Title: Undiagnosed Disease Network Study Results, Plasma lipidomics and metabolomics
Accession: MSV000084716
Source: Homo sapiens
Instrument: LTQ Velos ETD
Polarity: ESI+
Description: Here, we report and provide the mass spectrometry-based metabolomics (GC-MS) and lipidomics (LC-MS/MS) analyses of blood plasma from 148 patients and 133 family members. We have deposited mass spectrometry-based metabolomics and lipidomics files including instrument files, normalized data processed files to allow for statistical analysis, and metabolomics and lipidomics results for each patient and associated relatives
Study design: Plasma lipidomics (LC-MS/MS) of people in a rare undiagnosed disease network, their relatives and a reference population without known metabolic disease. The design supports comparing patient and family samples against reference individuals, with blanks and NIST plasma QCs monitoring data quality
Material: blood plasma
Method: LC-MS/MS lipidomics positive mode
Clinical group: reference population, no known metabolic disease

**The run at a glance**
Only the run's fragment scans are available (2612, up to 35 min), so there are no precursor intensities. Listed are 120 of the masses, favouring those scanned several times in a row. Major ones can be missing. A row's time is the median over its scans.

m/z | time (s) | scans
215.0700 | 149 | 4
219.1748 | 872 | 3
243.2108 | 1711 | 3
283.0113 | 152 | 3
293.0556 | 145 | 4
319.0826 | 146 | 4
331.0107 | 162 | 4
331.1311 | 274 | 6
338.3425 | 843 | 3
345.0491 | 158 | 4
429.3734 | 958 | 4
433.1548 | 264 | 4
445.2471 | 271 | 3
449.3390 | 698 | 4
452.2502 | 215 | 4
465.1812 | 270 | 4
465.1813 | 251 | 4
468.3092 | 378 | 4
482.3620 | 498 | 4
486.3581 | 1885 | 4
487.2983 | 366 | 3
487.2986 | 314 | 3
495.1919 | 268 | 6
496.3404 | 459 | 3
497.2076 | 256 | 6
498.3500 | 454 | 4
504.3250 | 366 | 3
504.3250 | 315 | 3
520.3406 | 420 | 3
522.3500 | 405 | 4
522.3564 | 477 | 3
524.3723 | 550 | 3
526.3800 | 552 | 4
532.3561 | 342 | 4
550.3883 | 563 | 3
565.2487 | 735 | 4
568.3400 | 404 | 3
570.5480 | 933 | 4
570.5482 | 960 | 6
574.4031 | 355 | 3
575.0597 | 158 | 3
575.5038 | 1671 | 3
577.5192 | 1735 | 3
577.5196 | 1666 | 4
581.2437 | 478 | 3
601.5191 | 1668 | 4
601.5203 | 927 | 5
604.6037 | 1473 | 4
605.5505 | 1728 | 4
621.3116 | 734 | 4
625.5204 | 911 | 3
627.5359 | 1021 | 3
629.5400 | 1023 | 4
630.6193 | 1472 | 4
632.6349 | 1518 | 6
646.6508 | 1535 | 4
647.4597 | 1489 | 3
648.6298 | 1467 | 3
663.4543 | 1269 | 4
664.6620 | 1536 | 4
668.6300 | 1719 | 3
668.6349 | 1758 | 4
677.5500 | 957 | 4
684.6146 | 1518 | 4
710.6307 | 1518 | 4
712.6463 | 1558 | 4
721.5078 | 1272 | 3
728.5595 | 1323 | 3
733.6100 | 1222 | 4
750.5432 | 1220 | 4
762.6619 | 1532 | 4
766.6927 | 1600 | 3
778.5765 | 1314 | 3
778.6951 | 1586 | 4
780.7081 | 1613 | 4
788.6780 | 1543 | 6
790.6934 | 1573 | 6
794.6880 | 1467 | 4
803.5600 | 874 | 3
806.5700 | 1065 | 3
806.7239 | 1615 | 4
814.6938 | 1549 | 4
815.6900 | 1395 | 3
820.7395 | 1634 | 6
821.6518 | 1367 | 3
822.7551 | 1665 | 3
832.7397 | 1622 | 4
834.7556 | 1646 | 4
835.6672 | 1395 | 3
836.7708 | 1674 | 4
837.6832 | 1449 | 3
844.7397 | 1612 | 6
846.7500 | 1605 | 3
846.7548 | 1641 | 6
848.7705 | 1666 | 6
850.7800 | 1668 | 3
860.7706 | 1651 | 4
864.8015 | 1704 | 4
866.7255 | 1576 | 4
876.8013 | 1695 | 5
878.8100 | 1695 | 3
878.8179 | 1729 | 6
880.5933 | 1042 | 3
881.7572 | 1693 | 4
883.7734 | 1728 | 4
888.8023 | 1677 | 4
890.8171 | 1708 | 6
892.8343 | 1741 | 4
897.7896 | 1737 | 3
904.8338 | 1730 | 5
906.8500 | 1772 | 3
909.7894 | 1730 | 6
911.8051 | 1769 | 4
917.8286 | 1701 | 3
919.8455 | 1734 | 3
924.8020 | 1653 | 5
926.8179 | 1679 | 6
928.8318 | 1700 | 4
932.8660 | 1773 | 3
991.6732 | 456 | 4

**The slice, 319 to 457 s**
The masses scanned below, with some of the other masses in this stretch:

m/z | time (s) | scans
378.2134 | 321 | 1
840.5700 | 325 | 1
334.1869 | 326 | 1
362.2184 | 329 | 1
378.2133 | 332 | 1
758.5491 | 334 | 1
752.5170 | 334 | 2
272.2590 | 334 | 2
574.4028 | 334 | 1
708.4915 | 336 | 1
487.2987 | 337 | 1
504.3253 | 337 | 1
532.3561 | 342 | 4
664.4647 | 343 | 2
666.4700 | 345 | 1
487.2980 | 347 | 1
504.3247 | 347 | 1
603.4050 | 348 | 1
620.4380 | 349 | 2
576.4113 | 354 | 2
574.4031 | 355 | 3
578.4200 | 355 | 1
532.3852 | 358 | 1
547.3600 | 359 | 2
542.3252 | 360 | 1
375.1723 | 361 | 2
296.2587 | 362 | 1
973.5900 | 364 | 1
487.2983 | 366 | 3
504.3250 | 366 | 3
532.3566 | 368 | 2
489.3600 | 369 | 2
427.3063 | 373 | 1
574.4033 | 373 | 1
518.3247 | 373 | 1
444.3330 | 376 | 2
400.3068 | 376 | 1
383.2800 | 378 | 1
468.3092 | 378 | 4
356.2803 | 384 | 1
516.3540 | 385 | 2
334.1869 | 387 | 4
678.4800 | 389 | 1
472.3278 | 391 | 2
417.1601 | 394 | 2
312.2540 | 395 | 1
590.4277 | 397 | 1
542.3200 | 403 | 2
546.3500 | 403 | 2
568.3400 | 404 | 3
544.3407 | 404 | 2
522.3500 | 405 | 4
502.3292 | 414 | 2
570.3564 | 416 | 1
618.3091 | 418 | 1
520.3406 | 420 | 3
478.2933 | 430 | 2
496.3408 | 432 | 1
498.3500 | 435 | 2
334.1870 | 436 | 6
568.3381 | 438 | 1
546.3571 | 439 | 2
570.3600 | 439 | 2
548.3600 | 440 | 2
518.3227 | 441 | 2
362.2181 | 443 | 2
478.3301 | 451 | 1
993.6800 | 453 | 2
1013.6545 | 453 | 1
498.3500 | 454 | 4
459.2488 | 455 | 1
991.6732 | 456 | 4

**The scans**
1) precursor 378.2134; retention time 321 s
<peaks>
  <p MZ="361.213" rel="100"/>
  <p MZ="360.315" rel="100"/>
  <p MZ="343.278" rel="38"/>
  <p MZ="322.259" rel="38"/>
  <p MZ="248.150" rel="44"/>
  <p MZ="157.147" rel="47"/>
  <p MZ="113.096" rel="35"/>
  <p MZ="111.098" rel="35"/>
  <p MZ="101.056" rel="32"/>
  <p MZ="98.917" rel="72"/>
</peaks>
Ion formula probably C17H32NO8+. A better scan would help confirm this. Some main peaks are unassigned, so the spectrum may be mixed.

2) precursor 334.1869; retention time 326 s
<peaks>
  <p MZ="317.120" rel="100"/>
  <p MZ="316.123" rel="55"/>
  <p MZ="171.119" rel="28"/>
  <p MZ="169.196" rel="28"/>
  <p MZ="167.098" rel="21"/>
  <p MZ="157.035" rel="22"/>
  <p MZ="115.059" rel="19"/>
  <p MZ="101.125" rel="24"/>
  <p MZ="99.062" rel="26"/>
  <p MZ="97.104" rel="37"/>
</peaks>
The ion is C15H28NO7+. A better scan would help confirm this. Some main peaks are unassigned, so the spectrum may be mixed.

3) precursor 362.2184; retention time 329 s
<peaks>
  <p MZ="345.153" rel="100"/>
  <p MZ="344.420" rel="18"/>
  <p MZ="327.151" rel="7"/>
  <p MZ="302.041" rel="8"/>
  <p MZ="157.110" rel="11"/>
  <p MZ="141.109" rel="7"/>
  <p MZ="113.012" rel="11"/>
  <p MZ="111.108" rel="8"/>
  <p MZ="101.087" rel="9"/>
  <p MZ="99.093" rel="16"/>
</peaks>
The ion is C17H32NO7+. A better scan would help confirm this. Some main peaks are unassigned, so the spectrum may be mixed.

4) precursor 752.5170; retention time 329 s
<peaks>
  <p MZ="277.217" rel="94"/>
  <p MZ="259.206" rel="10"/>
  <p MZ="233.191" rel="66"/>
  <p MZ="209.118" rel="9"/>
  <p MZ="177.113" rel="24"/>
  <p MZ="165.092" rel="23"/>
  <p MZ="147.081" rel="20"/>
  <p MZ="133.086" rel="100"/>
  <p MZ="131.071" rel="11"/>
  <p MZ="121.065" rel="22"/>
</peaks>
[M+NH4]+ of C38H70O13; a weak lead is CC(C)(C)CC(C)(C)c1ccc(OCCOCCOCCOCCOCCOCCOCCOCCOCCOCCOCCOCCO)cc1 or something close to it. Confidence 0.51.
Ranked candidates for C38H70O13 [M+NH4]+:
  42% CC(C)(C)CC(C)(C)c1ccc(OCCOCCOCCOCCOCCOCCOCCOCCOCCOCCOCCOCCO)cc1
  17% CCCCCCCCc1ccc(OCCOCCOCCOCCOCCOCCOCCOCCOCCOCCOCCOCCO)cc1
  41% other
Annotated peaks:
  121.065 C8H9O+
  131.071 C6H11O3+
  133.086 C6H13O3+
  147.081 C10H11O+
  165.092 C10H13O2+
  177.113 C8H17O4+
  209.118 C12H17O3+
  233.191 C16H25O+
  259.206 C18H27O+
  277.217 C18H29O2+

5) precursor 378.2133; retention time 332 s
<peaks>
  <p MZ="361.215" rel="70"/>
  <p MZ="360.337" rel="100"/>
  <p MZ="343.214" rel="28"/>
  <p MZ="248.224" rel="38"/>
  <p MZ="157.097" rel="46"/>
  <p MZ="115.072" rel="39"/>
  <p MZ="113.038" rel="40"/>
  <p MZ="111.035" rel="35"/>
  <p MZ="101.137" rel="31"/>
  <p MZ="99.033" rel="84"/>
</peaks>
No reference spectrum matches. No formula scored well. Fragments with one fitting formula: 113.038 C9H5+.

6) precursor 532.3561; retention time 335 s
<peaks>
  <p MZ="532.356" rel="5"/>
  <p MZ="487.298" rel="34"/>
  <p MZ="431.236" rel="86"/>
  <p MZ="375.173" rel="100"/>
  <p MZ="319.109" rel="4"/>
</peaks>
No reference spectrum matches. Formula candidates: C31H51NO4P+, score 0.42. Mass differences fit C2H7N to 487.298.

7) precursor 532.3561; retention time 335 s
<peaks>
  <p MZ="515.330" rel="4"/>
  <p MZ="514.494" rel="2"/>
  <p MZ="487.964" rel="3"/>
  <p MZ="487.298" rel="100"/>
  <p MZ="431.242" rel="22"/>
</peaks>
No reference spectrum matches. Formula candidates: C30H50N3O3S+, score 0.15. Mass differences fit C2H7N to 487.298.

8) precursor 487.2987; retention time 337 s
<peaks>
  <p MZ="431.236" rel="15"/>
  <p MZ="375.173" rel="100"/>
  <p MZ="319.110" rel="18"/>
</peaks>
Tentatively CC(C)(C)c1cc2c(c(C(C)(C)C)c1)OP(=O)(O)Oc1c(cc(C(C)(C)C)cc1C(C)(C)C)C2 (C29H43O4P, [M+H]+). Confidence 0.54. Class: Organic phosphoric acids and derivatives.
Ranked candidates for C29H43O4P [M+H]+:
  54% CC(C)(C)c1cc2c(c(C(C)(C)C)c1)OP(=O)(O)Oc1c(cc(C(C)(C)C)cc1C(C)(C)C)C2
  4% CC(C)(C)c1ccc2c(C(C)(C)C)c1Cc1c(C(C)(C)C)ccc(c1C(C)(C)C)OP(=O)(O)O2
  4% COP1(=O)Oc2c(cc(C(C)(C)C)cc2C(C)(C)C)-c2cc(C(C)(C)C)cc(C(C)(C)C)c2O1
  4% CC(C)(C)c1cc2c(c(C(C)(C)C)c1)Cc1c(cc(C(C)(C)C)cc1C(C)(C)C)OP(=O)(O)O2
  34% other
Annotated peaks:
  319.110 C17H20O4P+ (C12H24 lost)
  375.173 C21H28O4P+ (C8H16 lost)
  431.236 C25H36O4P+ (C4H8 lost)

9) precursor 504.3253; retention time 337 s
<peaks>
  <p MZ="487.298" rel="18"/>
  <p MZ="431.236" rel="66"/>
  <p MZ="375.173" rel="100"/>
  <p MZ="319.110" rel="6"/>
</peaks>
Comes out with scan 8, and the two masses fit one molecule, C29H43O4P, as [M+H]+ there and [M+NH4]+ here. So this ion is probably C29H47NO4P+.
Ranked candidates for C29H43O4P [M+NH4]+:
  47% CC(C)(C)c1cc2c(c(C(C)(C)C)c1)OP(=O)(O)Oc1c(cc(C(C)(C)C)cc1C(C)(C)C)C2
  53% other
Annotated peaks:
  319.110 C17H20O4P+ (C12H27N lost)
  375.173 C21H28O4P+ (C8H19N lost)
  431.236 C25H36O4P+ (C4H11N lost)
  487.298 C29H44O4P+ (NH3 lost)

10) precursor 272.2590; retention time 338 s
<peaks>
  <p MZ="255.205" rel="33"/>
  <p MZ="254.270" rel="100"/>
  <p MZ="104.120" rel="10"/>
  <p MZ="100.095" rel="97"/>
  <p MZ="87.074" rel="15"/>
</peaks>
The ion is C16H34NO2+.

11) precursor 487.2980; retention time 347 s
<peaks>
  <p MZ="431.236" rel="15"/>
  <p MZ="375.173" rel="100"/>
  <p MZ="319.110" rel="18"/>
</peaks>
Tentatively CC(C)(C)c1cc2c(c(C(C)(C)C)c1)OP(=O)(O)Oc1c(cc(C(C)(C)C)cc1C(C)(C)C)C2 (C29H43O4P, [M+H]+). Confidence 0.54.
Ranked candidates for C29H43O4P [M+H]+:
  54% CC(C)(C)c1cc2c(c(C(C)(C)C)c1)OP(=O)(O)Oc1c(cc(C(C)(C)C)cc1C(C)(C)C)C2
  4% CC(C)(C)c1ccc2c(C(C)(C)C)c1Cc1c(C(C)(C)C)ccc(c1C(C)(C)C)OP(=O)(O)O2
  4% COP1(=O)Oc2c(cc(C(C)(C)C)cc2C(C)(C)C)-c2cc(C(C)(C)C)cc(C(C)(C)C)c2O1
  4% CC(C)(C)c1cc2c(c(C(C)(C)C)c1)Cc1c(cc(C(C)(C)C)cc1C(C)(C)C)OP(=O)(O)O2
  34% other
Annotated peaks:
  319.110 C17H20O4P+ (C12H24 lost)
  375.173 C21H28O4P+ (C8H16 lost)
  431.236 C25H36O4P+ (C4H8 lost)

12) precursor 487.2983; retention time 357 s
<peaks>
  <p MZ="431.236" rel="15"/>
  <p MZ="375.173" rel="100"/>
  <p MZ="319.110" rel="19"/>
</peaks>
Tentatively CC(C)(C)c1cc2c(c(C(C)(C)C)c1)OP(=O)(O)Oc1c(cc(C(C)(C)C)cc1C(C)(C)C)C2 (C29H43O4P, [M+H]+). Confidence 0.54. Class: Organic phosphoric acids and derivatives.
Ranked candidates for C29H43O4P [M+H]+:
  54% CC(C)(C)c1cc2c(c(C(C)(C)C)c1)OP(=O)(O)Oc1c(cc(C(C)(C)C)cc1C(C)(C)C)C2
  4% CC(C)(C)c1ccc2c(C(C)(C)C)c1Cc1c(C(C)(C)C)ccc(c1C(C)(C)C)OP(=O)(O)O2
  4% COP1(=O)Oc2c(cc(C(C)(C)C)cc2C(C)(C)C)-c2cc(C(C)(C)C)cc(C(C)(C)C)c2O1
  4% CC(C)(C)c1cc2c(c(C(C)(C)C)c1)Cc1c(cc(C(C)(C)C)cc1C(C)(C)C)OP(=O)(O)O2
  34% other
Annotated peaks:
  319.110 C17H20O4P+ (C12H24 lost)
  375.173 C21H28O4P+ (C8H16 lost)
  431.236 C25H36O4P+ (C4H8 lost)

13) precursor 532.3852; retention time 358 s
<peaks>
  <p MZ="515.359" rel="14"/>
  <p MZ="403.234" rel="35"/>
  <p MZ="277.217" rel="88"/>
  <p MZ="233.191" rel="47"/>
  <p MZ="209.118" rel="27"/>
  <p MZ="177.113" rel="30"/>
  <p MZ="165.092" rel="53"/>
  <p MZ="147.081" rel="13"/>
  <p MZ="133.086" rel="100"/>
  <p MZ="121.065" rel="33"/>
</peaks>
Likely CC(C)(C)CC(C)(C)c1ccc(OCCOCCOCCOCCOCCOCCOCCO)cc1 (C28H50O8, [M+NH4]+). Confidence 0.73.
Ranked candidates for C28H50O8 [M+NH4]+:
  73% CC(C)(C)CC(C)(C)c1ccc(OCCOCCOCCOCCOCCOCCOCCO)cc1
  27% other
Annotated peaks:
  121.065 C8H9O+
  147.081 C10H11O+
  165.092 C10H13O2+
  209.118 C12H17O3+
  233.191 C16H25O+ from *CCOc1ccc(C(C)(C)CC(C)(C)C)cc1
  277.217 C18H29O2+ from *CCOCCOc1ccc(C(C)(C)CC(C)(C)C)cc1
  403.234 C20H35O8+ from *c1ccc(OCCOCCOCCOCCOCCOCCOCCO)cc1
  515.359 C28H51O8+ (NH3 lost)

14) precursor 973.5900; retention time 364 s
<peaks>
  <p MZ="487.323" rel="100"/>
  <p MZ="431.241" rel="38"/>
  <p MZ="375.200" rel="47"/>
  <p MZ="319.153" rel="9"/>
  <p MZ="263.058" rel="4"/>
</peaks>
Ion formula probably C58H87O8P2+. A better scan would help confirm this. Confidence 0.82.
Annotated peaks:
  487.323 C33H43O3+

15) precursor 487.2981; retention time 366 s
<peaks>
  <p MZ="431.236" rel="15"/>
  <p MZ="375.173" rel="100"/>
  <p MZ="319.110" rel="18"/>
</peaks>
Tentatively CC(C)(C)c1cc2c(c(C(C)(C)C)c1)OP(=O)(O)Oc1c(cc(C(C)(C)C)cc1C(C)(C)C)C2 (C29H43O4P, [M+H]+). Confidence 0.54.
Ranked candidates for C29H43O4P [M+H]+:
  54% CC(C)(C)c1cc2c(c(C(C)(C)C)c1)OP(=O)(O)Oc1c(cc(C(C)(C)C)cc1C(C)(C)C)C2
  4% CC(C)(C)c1ccc2c(C(C)(C)C)c1Cc1c(C(C)(C)C)ccc(c1C(C)(C)C)OP(=O)(O)O2
  4% COP1(=O)Oc2c(cc(C(C)(C)C)cc2C(C)(C)C)-c2cc(C(C)(C)C)cc(C(C)(C)C)c2O1
  4% CC(C)(C)c1cc2c(c(C(C)(C)C)c1)Cc1c(cc(C(C)(C)C)cc1C(C)(C)C)OP(=O)(O)O2
  34% other
Annotated peaks:
  319.110 C17H20O4P+ (C12H24 lost)
  375.173 C21H28O4P+ (C8H16 lost)
  431.236 C25H36O4P+ (C4H8 lost)

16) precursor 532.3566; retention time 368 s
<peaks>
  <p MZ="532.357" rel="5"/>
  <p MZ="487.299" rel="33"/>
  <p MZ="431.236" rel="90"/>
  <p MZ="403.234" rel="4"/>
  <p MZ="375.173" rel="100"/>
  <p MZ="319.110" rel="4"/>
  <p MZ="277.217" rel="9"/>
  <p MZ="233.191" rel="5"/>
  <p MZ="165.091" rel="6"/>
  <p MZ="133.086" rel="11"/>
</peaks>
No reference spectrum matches. Formula candidates: C31H51NO4P+, score 0.13. Mass differences fit C2H7N to 487.299. Fragments with one fitting formula: 133.086 C6H13O3+.

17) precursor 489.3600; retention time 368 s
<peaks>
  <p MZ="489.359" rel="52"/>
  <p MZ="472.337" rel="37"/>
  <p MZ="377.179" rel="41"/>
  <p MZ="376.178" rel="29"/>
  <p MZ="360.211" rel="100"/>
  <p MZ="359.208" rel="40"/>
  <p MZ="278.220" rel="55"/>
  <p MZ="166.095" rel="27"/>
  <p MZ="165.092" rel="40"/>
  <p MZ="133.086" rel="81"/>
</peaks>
The ion is C26H50NO7+. The selected precursor is its M+1 isotope peak.

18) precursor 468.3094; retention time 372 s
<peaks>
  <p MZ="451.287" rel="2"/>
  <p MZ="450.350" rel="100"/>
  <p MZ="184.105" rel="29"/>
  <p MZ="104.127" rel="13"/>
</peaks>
The ion is C22H47NO7P+. A better scan would help confirm this. Some main peaks are unassigned, so the spectrum may be mixed.

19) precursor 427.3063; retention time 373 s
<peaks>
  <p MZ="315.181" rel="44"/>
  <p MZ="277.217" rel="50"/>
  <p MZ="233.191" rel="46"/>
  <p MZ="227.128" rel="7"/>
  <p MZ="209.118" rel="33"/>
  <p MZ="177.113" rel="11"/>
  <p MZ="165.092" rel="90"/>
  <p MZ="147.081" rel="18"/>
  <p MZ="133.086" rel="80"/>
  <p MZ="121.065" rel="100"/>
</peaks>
Tentatively CC(C)(C)CC(C)(C)c1ccc(OCCOCCOCCOCCOCCO)cc1 (C24H42O6, [M+H]+). Confidence 0.69.
Ranked candidates for C24H42O6 [M+H]+:
  69% CC(C)(C)CC(C)(C)c1ccc(OCCOCCOCCOCCOCCO)cc1
  4% CCCCCC(C)(C)c1ccc(OCCOCCOCCOCCOCCO)cc1
  27% other
Annotated peaks:
  121.065 C8H9O+
  147.081 C10H11O+
  165.092 C10H13O2+
  209.118 C12H17O3+
  227.128 C12H19O4+
  233.191 C16H25O+ (C8H18O5 lost)
  277.217 C18H29O2+ (C6H14O4 lost)
  315.181 C16H27O6+ (C8H16 lost)

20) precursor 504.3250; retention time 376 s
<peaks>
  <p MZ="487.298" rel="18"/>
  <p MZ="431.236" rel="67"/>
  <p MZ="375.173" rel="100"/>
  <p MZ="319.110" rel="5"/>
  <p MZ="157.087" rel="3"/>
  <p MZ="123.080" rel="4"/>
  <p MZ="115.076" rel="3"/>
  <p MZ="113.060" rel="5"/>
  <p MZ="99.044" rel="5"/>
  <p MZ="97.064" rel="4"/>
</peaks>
This mass peaks at the same time as that of scan 12, and together they fit one molecule, C29H43O4P, as [M+H]+ there and [M+NH4]+ here. The ion is then C29H47NO4P+.
Ranked candidates for C29H43O4P [M+NH4]+:
  47% CC(C)(C)c1cc2c(c(C(C)(C)C)c1)OP(=O)(O)Oc1c(cc(C(C)(C)C)cc1C(C)(C)C)C2
  53% other
Annotated peaks:
  319.110 C17H20O4P+ (C12H27N lost)
  375.173 C21H28O4P+ (C8H19N lost)
  431.236 C25H36O4P+ (C4H11N lost)
  487.298 C29H44O4P+ (NH3 lost)

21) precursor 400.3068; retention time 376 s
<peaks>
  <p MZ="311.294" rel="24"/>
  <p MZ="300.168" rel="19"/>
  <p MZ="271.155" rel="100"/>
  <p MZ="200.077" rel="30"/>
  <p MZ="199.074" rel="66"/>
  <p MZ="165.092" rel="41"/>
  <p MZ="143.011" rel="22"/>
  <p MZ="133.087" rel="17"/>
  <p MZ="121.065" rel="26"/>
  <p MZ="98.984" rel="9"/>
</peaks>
Likely Triton X-45(n=4), CC(C)(C)CC(C)(C)c1ccc(OCCOCCOCCOCCO)cc1 (C22H38O5, [M+NH4]+). Confidence 0.71. Class: Benzene and substituted derivatives.
Ranked candidates for C22H38O5 [M+NH4]+:
  71% Triton X-45(n=4), CC(C)(C)CC(C)(C)c1ccc(OCCOCCOCCOCCO)cc1
  29% other
Annotated peaks:
  121.065 C8H9O+
  165.092 C10H13O2+
  271.155 C14H23O5+ from *c1ccc(OCCOCCOCCOCCO)cc1
  311.294 C20H39O2+ (C2H3NO3 lost)

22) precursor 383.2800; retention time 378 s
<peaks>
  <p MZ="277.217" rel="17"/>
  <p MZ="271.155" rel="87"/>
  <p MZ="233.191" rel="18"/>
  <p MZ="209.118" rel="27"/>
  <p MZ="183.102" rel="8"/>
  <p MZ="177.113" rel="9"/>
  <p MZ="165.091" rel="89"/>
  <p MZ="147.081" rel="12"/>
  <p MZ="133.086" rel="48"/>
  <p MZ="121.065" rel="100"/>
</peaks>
Comes out with scan 21, and the two masses fit one molecule, C22H38O5, as [M+NH4]+ there and [M+H]+ here. Likely Triton X-45(n=4), CC(C)(C)CC(C)(C)c1ccc(OCCOCCOCCOCCO)cc1 (C22H38O5, [M+H]+). Confidence 0.75.
Ranked candidates for C22H38O5 [M+H]+:
  75% Triton X-45(n=4), CC(C)(C)CC(C)(C)c1ccc(OCCOCCOCCOCCO)cc1
  25% other
Annotated peaks:
  121.065 C8H9O+
  147.081 C10H11O+
  165.091 C10H13O2+
  183.102 C10H15O3+
  209.118 C12H17O3+ (C10H22O2 lost)
  233.191 C16H25O+ from *CCOc1ccc(C(C)(C)CC(C)(C)C)cc1
  271.155 C14H23O5+ from *c1ccc(OCCOCCOCCOCCO)cc1
  277.217 C18H29O2+ from *CCOCCOc1ccc(C(C)(C)CC(C)(C)C)cc1

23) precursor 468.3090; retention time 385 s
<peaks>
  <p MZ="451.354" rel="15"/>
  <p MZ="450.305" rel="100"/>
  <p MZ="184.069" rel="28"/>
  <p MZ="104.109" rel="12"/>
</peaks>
The ion is C22H47NO7P+.

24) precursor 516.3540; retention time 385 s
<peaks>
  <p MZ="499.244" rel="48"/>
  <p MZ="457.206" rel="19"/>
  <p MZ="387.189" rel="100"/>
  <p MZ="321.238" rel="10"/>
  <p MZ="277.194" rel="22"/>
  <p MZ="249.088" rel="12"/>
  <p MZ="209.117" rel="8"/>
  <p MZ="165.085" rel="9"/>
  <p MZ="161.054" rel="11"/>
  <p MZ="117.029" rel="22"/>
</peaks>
The ion is C27H50NO8+. A better scan would help confirm this.

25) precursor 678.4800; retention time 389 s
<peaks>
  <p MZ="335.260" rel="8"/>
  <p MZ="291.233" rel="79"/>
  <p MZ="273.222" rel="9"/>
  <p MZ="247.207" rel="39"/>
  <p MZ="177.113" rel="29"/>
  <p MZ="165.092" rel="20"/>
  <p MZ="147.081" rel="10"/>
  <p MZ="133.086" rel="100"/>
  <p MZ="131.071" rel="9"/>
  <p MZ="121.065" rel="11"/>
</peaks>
[M+NH4]+ of C35H64O11; a weak lead is CCCCCCCCCc1ccc(OCCOCCOCCOCCOCCOCCOCCOCCOCCOCCO)cc1 or something close to it. Confidence 0.53. Class: Phenol ethers.
Ranked candidates for C35H64O11 [M+NH4]+:
  34% CCCCCCCCCc1ccc(OCCOCCOCCOCCOCCOCCOCCOCCOCCOCCO)cc1
  6% CC(C)CC(C)CC(C)c1ccc(OCCOCCOCCOCCOCCOCCOCCOCCOCCOCCO)cc1
  6% CCC(C)CCC(CC)c1ccc(OCCOCCOCCOCCOCCOCCOCCOCCOCCOCCO)cc1
  4% CCCCCCC(C)(C)c1ccc(OCCOCCOCCOCCOCCOCCOCCOCCOCCOCCO)cc1
  3% CC(C)CCCCCCc1ccc(OCCOCCOCCOCCOCCOCCOCCOCCOCCOCCO)cc1
  47% other
Annotated peaks:
  121.065 C8H9O+
  131.071 C6H11O3+
  133.086 C6H13O3+
  147.081 C10H11O+
  165.092 C10H13O2+
  177.113 C8H17O4+
  247.207 C17H27O+
  273.222 C19H29O+
  291.233 C19H31O2+
  335.260 C21H35O3+

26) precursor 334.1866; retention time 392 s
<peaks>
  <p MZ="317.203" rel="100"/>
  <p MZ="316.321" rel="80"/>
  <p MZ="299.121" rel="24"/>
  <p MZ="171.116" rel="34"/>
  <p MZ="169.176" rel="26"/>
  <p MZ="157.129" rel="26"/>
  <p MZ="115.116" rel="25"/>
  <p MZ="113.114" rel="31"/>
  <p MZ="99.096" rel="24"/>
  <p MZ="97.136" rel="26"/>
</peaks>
Ion formula probably C15H28NO7+. A better scan would help confirm this. Some main peaks are unassigned, so the spectrum may be mixed.

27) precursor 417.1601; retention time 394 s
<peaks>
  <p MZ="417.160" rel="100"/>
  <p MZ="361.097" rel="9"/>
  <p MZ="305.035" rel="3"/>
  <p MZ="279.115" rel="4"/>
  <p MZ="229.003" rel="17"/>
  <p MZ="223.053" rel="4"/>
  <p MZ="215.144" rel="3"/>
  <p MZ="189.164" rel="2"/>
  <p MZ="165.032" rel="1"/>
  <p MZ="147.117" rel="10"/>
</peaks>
[M+H]+ of C19H30O6P2; a weak lead is CC(C)(C)c1ccc(OP2OCC3(COP(O)OC3)CO2)c(C(C)(C)C)c1 or something close to it. Confidence 0.51.
Ranked candidates for C19H30O6P2 [M+H]+:
  35% CC(C)(C)c1ccc(OP2OCC3(COP(O)OC3)CO2)c(C(C)(C)C)c1
  65% other
Annotated peaks:
  147.117 C11H15+
  189.164 C14H21+
  215.144 C15H19O+
  223.053 C11H12O3P+ (C8H19O3P lost)
  229.003 C5H11O6P2+ (C14H20 lost)
  279.115 C15H20O3P+ (C4H11O3P lost)
  305.035 C11H15O6P2+ (C8H16 lost)
  361.097 C15H23O6P2+ (C4H8 lost)
  417.160 C19H31O6P2+ (precursor)

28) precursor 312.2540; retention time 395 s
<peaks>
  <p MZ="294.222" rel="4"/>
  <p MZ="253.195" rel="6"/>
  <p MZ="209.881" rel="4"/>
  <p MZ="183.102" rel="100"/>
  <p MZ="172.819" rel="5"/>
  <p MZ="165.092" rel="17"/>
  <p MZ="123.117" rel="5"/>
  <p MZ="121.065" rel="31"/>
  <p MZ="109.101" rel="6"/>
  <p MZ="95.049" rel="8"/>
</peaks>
Likely NP-40, CC(C)(C)CC(C)(C)c1ccc(OCCOCCO)cc1 (C18H30O3, [M+NH4]+). Confidence 0.74.
Ranked candidates for C18H30O3 [M+NH4]+:
  74% NP-40, CC(C)(C)CC(C)(C)c1ccc(OCCOCCO)cc1
  26% other
Annotated peaks:
  95.049 C6H7O+
  109.101 C8H13+
  121.065 C8H9O+
  123.117 C9H15+ (C9H19NO3 lost)
  165.092 C10H13O2+
  183.102 C10H15O3+ from *c1ccc(OCCOCCO)cc1

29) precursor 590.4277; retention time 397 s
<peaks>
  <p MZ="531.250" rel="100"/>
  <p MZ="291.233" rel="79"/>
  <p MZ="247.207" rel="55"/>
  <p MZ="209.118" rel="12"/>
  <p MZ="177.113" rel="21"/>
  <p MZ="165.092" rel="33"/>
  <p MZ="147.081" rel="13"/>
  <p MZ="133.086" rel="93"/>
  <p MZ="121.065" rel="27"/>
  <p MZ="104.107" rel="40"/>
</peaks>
The ion is C31H60NO9+. Confidence 0.98.
Annotated peaks:
  121.065 C8H9O+
  147.081 C10H11O+
  165.092 C10H13O2+
  209.118 C12H17O3+
  247.207 C17H27O+
  291.233 C19H31O2+

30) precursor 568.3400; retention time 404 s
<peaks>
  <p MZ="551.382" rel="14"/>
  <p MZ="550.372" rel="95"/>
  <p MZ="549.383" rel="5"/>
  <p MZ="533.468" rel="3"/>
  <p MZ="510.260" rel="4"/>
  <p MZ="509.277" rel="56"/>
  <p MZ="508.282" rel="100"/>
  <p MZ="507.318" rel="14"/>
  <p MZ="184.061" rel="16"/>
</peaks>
The ion is C30H51NO7P+. A better scan would help confirm this.

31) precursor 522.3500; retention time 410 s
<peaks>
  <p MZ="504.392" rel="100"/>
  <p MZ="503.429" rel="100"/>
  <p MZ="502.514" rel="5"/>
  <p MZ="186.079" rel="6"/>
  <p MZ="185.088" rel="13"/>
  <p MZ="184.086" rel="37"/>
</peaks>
Ion formula probably C26H51NO7P+. The selected precursor is its M+2 isotope peak.

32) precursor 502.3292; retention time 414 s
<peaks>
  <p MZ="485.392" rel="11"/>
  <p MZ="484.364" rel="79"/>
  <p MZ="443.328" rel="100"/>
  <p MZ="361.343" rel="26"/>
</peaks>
Ion formula probably C26H49NO6P+. A better scan would help confirm this.

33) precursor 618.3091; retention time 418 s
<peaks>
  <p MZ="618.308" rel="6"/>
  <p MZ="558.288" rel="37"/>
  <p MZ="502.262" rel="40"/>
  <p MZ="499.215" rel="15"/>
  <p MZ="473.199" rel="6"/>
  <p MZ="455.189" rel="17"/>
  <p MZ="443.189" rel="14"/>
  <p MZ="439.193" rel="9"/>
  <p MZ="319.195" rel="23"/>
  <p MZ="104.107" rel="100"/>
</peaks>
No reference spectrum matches. No formula scored well. Mass differences fit C2H4O2 to 558.288. Fragments with one fitting formula: 104.107 C5H14NO+. Possible markers: 104.107 (choline).

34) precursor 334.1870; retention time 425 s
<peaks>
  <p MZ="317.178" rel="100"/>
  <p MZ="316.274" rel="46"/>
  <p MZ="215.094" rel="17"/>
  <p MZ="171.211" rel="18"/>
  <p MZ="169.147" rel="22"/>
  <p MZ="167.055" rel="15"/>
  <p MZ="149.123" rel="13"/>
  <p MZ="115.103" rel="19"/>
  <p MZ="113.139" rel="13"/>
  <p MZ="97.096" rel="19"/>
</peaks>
The ion is C15H28NO7+. A better scan would help confirm this.

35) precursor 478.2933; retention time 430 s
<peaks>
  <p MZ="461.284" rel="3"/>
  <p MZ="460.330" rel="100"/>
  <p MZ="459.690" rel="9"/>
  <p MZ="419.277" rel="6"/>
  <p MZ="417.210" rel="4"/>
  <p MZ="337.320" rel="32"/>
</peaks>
The ion is C23H45NO7P+. A better scan would help confirm this. Some main peaks are unassigned, so the spectrum may be mixed.

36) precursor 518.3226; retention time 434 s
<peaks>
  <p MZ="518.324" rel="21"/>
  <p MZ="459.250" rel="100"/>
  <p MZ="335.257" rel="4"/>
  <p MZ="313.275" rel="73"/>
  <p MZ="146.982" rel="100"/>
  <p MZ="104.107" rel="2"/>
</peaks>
A weak lead: LPC 16:0, C24H50NO7P, [M+Na]+. Confidence 0.64.
Annotated peaks:
  146.982 C2H5NaO4P+
  313.275 C19H37O3+
  459.250 C21H41NaO7P+ (C3H9N lost)
  518.324 C24H50NNaO7P+ (precursor)

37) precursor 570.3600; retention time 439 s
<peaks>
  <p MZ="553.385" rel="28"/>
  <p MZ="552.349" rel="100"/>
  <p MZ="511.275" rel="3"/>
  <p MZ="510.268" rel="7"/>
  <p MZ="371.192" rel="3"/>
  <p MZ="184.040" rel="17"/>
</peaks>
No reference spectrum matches. Formula candidates: C37H48NO4+, score 0.71. Top candidate: [M+H]+ of C37H47NO4. Under C37H48NO4+: fragment formulas: 552.349 C37H46NO3+, 184.040 C11H6NO2+. Mass differences fit H2O to 552.349.

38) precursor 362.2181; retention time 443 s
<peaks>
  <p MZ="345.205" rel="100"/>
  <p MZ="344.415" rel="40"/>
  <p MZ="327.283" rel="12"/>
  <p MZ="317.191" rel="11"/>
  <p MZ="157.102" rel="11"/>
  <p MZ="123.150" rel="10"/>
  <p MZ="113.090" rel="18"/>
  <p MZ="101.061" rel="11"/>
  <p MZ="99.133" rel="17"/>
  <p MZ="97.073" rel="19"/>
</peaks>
The ion is C17H32NO7+. A better scan would help confirm this. Some main peaks are unassigned, so the spectrum may be mixed.

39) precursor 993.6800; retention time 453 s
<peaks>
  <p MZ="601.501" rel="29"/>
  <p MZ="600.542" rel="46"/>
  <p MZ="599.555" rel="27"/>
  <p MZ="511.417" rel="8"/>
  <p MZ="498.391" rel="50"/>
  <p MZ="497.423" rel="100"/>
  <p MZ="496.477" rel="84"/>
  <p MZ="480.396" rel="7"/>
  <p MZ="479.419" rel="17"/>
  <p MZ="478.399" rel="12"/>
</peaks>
The ion is C48H101N2O14P2+. The selected precursor is its M+2 isotope peak. Confidence 0.90.

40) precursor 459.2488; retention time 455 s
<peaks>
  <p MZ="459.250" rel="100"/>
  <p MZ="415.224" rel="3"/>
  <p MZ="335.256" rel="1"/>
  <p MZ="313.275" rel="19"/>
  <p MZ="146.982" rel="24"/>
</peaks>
[M+Na]+ of C21H41O7P; a weak lead is C=COP(=O)(O)OCC(O)COC(=O)CCCCCCCCCCCCCCC or something close to it. Confidence 0.51.
Ranked candidates for C21H41O7P [M+Na]+:
  25% C=COP(=O)(O)OCC(O)COC(=O)CCCCCCCCCCCCCCC
  10% CCCCCCCCCCCCCCCC(=O)OCC(O)COP1(=O)OCCO1 (in silico)
  65% other
Annotated peaks:
  146.982 C2H5NaO4P+
  313.275 C19H37O3+ (C2H4NaO4P lost)
  459.250 C21H41NaO7P+ (precursor)

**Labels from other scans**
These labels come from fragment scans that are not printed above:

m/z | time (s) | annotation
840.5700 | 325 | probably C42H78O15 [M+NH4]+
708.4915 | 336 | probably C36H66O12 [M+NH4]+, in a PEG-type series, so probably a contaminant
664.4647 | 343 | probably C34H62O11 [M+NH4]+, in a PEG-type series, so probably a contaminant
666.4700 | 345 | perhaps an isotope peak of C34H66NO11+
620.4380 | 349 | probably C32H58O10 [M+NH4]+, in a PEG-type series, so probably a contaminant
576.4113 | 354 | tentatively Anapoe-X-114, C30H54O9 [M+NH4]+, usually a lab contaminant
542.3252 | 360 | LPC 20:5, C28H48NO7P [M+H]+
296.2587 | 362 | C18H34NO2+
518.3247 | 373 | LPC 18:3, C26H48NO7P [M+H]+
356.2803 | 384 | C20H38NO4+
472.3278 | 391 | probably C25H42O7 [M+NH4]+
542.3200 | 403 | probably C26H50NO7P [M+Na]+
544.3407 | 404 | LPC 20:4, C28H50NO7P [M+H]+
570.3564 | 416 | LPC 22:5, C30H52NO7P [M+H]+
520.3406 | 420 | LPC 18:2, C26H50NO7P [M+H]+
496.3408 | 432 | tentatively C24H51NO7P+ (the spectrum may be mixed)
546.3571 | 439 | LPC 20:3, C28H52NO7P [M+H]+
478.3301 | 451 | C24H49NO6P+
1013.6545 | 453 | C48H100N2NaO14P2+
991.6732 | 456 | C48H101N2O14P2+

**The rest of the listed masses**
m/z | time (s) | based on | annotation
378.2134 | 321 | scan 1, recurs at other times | tentatively C17H32NO8+ (the spectrum may be mixed) (perhaps background, or a peak's tail)
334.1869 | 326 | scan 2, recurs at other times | probably C15H28NO7+ (the spectrum may be mixed) (perhaps background, or a peak's tail)
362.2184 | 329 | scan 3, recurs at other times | probably C17H32NO7+ (the spectrum may be mixed) (perhaps background, or a peak's tail)
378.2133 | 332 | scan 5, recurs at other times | unassigned (perhaps background, or a peak's tail)
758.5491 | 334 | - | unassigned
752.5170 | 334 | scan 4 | tentatively CC(C)(C)CC(C)(C)c1ccc(OCCOCCOCCOCCOCCOCCOCCOCCOCCOCCOCCOCCO)cc1 or an isomer, C38H70O13 [M+NH4]+, usually a lab contaminant
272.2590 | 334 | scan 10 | probably C16H34NO2+
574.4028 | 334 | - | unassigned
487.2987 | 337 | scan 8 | tentatively CC(C)(C)c1cc2c(c(C(C)(C)C)c1)OP(=O)(O)Oc1c(cc(C(C)(C)C)cc1C(C)(C)C)C2, C29H43O4P [M+H]+, usually a lab contaminant
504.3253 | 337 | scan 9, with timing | probably [M+NH4]+ of the molecule that gives 487.2987 (C29H43O4P), usually a lab contaminant
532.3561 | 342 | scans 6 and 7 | unassigned
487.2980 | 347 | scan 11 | tentatively CC(C)(C)c1cc2c(c(C(C)(C)C)c1)OP(=O)(O)Oc1c(cc(C(C)(C)C)cc1C(C)(C)C)C2, C29H43O4P [M+H]+, usually a lab contaminant
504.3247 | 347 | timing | probably [M+NH4]+ of the molecule that gives 487.2980 (C29H43O4P), usually a lab contaminant
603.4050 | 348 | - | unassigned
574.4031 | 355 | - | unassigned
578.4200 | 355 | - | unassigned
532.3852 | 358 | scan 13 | likely CC(C)(C)CC(C)(C)c1ccc(OCCOCCOCCOCCOCCOCCOCCO)cc1, C28H50O8 [M+NH4]+, usually a lab contaminant
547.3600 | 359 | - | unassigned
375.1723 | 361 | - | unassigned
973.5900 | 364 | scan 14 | tentatively C58H87O8P2+
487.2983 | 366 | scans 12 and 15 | tentatively CC(C)(C)c1cc2c(c(C(C)(C)C)c1)OP(=O)(O)Oc1c(cc(C(C)(C)C)cc1C(C)(C)C)C2, C29H43O4P [M+H]+, usually a lab contaminant
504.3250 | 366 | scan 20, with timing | probably [M+NH4]+ of the molecule that gives 487.2983 (C29H43O4P), usually a lab contaminant
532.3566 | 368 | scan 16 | unassigned
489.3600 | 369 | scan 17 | perhaps an isotope peak of C26H50NO7+
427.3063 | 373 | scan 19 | tentatively CC(C)(C)CC(C)(C)c1ccc(OCCOCCOCCOCCOCCO)cc1, C24H42O6 [M+H]+, usually a lab contaminant
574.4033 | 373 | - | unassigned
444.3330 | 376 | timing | probably [M+NH4]+ of the molecule that gives 427.3063 (tentatively CC(C)(C)CC(C)(C)c1ccc(OCCOCCOCCOCCOCCO)cc1), usually a lab contaminant
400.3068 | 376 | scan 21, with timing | probably [M+NH4]+ of the molecule that gives 383.2800 (likely Triton X-45(n=4)), usually a lab contaminant
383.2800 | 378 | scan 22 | likely Triton X-45(n=4), C22H38O5 [M+H]+, usually a lab contaminant
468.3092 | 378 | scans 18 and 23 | probably C22H47NO7P+ (the spectrum may be mixed)
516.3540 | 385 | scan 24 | probably C27H50NO8+
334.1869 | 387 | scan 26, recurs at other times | tentatively C15H28NO7+ (the spectrum may be mixed) (perhaps background, or a peak's tail)
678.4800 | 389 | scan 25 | tentatively CCCCCCCCCc1ccc(OCCOCCOCCOCCOCCOCCOCCOCCOCCOCCO)cc1 or an isomer, C35H64O11 [M+NH4]+, usually a lab contaminant
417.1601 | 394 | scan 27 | tentatively CC(C)(C)c1ccc(OP2OCC3(COP(O)OC3)CO2)c(C(C)(C)C)c1 or an isomer, C19H30O6P2 [M+H]+, usually a lab contaminant
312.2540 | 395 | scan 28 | likely NP-40, C18H30O3 [M+NH4]+, usually a lab contaminant
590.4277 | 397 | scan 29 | C31H60NO9+
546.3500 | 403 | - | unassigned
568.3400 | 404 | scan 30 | probably C30H51NO7P+
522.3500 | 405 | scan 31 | perhaps an isotope peak of C26H51NO7P+
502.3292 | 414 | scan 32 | tentatively C26H49NO6P+
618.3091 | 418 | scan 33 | unassigned
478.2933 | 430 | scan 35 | probably C23H45NO7P+ (the spectrum may be mixed)
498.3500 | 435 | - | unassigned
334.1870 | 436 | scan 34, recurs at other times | probably C15H28NO7+ (perhaps background, or a peak's tail)
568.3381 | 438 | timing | probably [M+Na]+ of the molecule that gives 546.3571 (LPC 20:3)
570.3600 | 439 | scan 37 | unassigned
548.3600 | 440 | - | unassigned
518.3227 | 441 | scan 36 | tentatively LPC 16:0, C24H50NO7P [M+Na]+
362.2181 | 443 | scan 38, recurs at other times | probably C17H32NO7+ (the spectrum may be mixed) (perhaps background, or a peak's tail)
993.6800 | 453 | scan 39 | perhaps an isotope peak of C48H101N2O14P2+
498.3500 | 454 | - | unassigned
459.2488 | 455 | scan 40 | tentatively C=COP(=O)(O)OCC(O)COC(=O)CCCCCCCCCCCCCCC or an isomer, C21H41O7P [M+Na]+

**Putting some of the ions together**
- At 337 s, 2 masses probably come from one molecule, tentatively CC(C)(C)c1cc2c(c(C(C)(C)C)c1)OP(=O)(O)Oc1c(cc(C(C)(C)C)cc1C(C)(C)C)C2 (C29H43O4P), usually a lab contaminant: 487.2987 [M+H]+ and 504.3253 [M+NH4]+.
- At 347 s, 2 masses probably come from one molecule, tentatively CC(C)(C)c1cc2c(c(C(C)(C)C)c1)OP(=O)(O)Oc1c(cc(C(C)(C)C)cc1C(C)(C)C)C2 (C29H43O4P), usually a lab contaminant: 487.2980 [M+H]+ and 504.3247 [M+NH4]+.
- At 366 s, 2 masses probably come from one molecule, tentatively CC(C)(C)c1cc2c(c(C(C)(C)C)c1)OP(=O)(O)Oc1c(cc(C(C)(C)C)cc1C(C)(C)C)C2 (C29H43O4P), usually a lab contaminant: 487.2983 [M+H]+ and 504.3250 [M+NH4]+.
- At 373 s, 2 masses probably come from one molecule, tentatively CC(C)(C)CC(C)(C)c1ccc(OCCOCCOCCOCCOCCO)cc1 (C24H42O6), usually a lab contaminant: 427.3063 [M+H]+ and 444.3330 [M+NH4]+.
- At 378 s, 2 masses probably come from one molecule, likely Triton X-45(n=4) (C22H38O5), usually a lab contaminant: 383.2800 [M+H]+ and 400.3068 [M+NH4]+.
- At 439 s, 2 masses probably come from one molecule, LPC 20:3 (C28H52NO7P): 546.3571 [M+H]+ and 568.3381 [M+Na]+.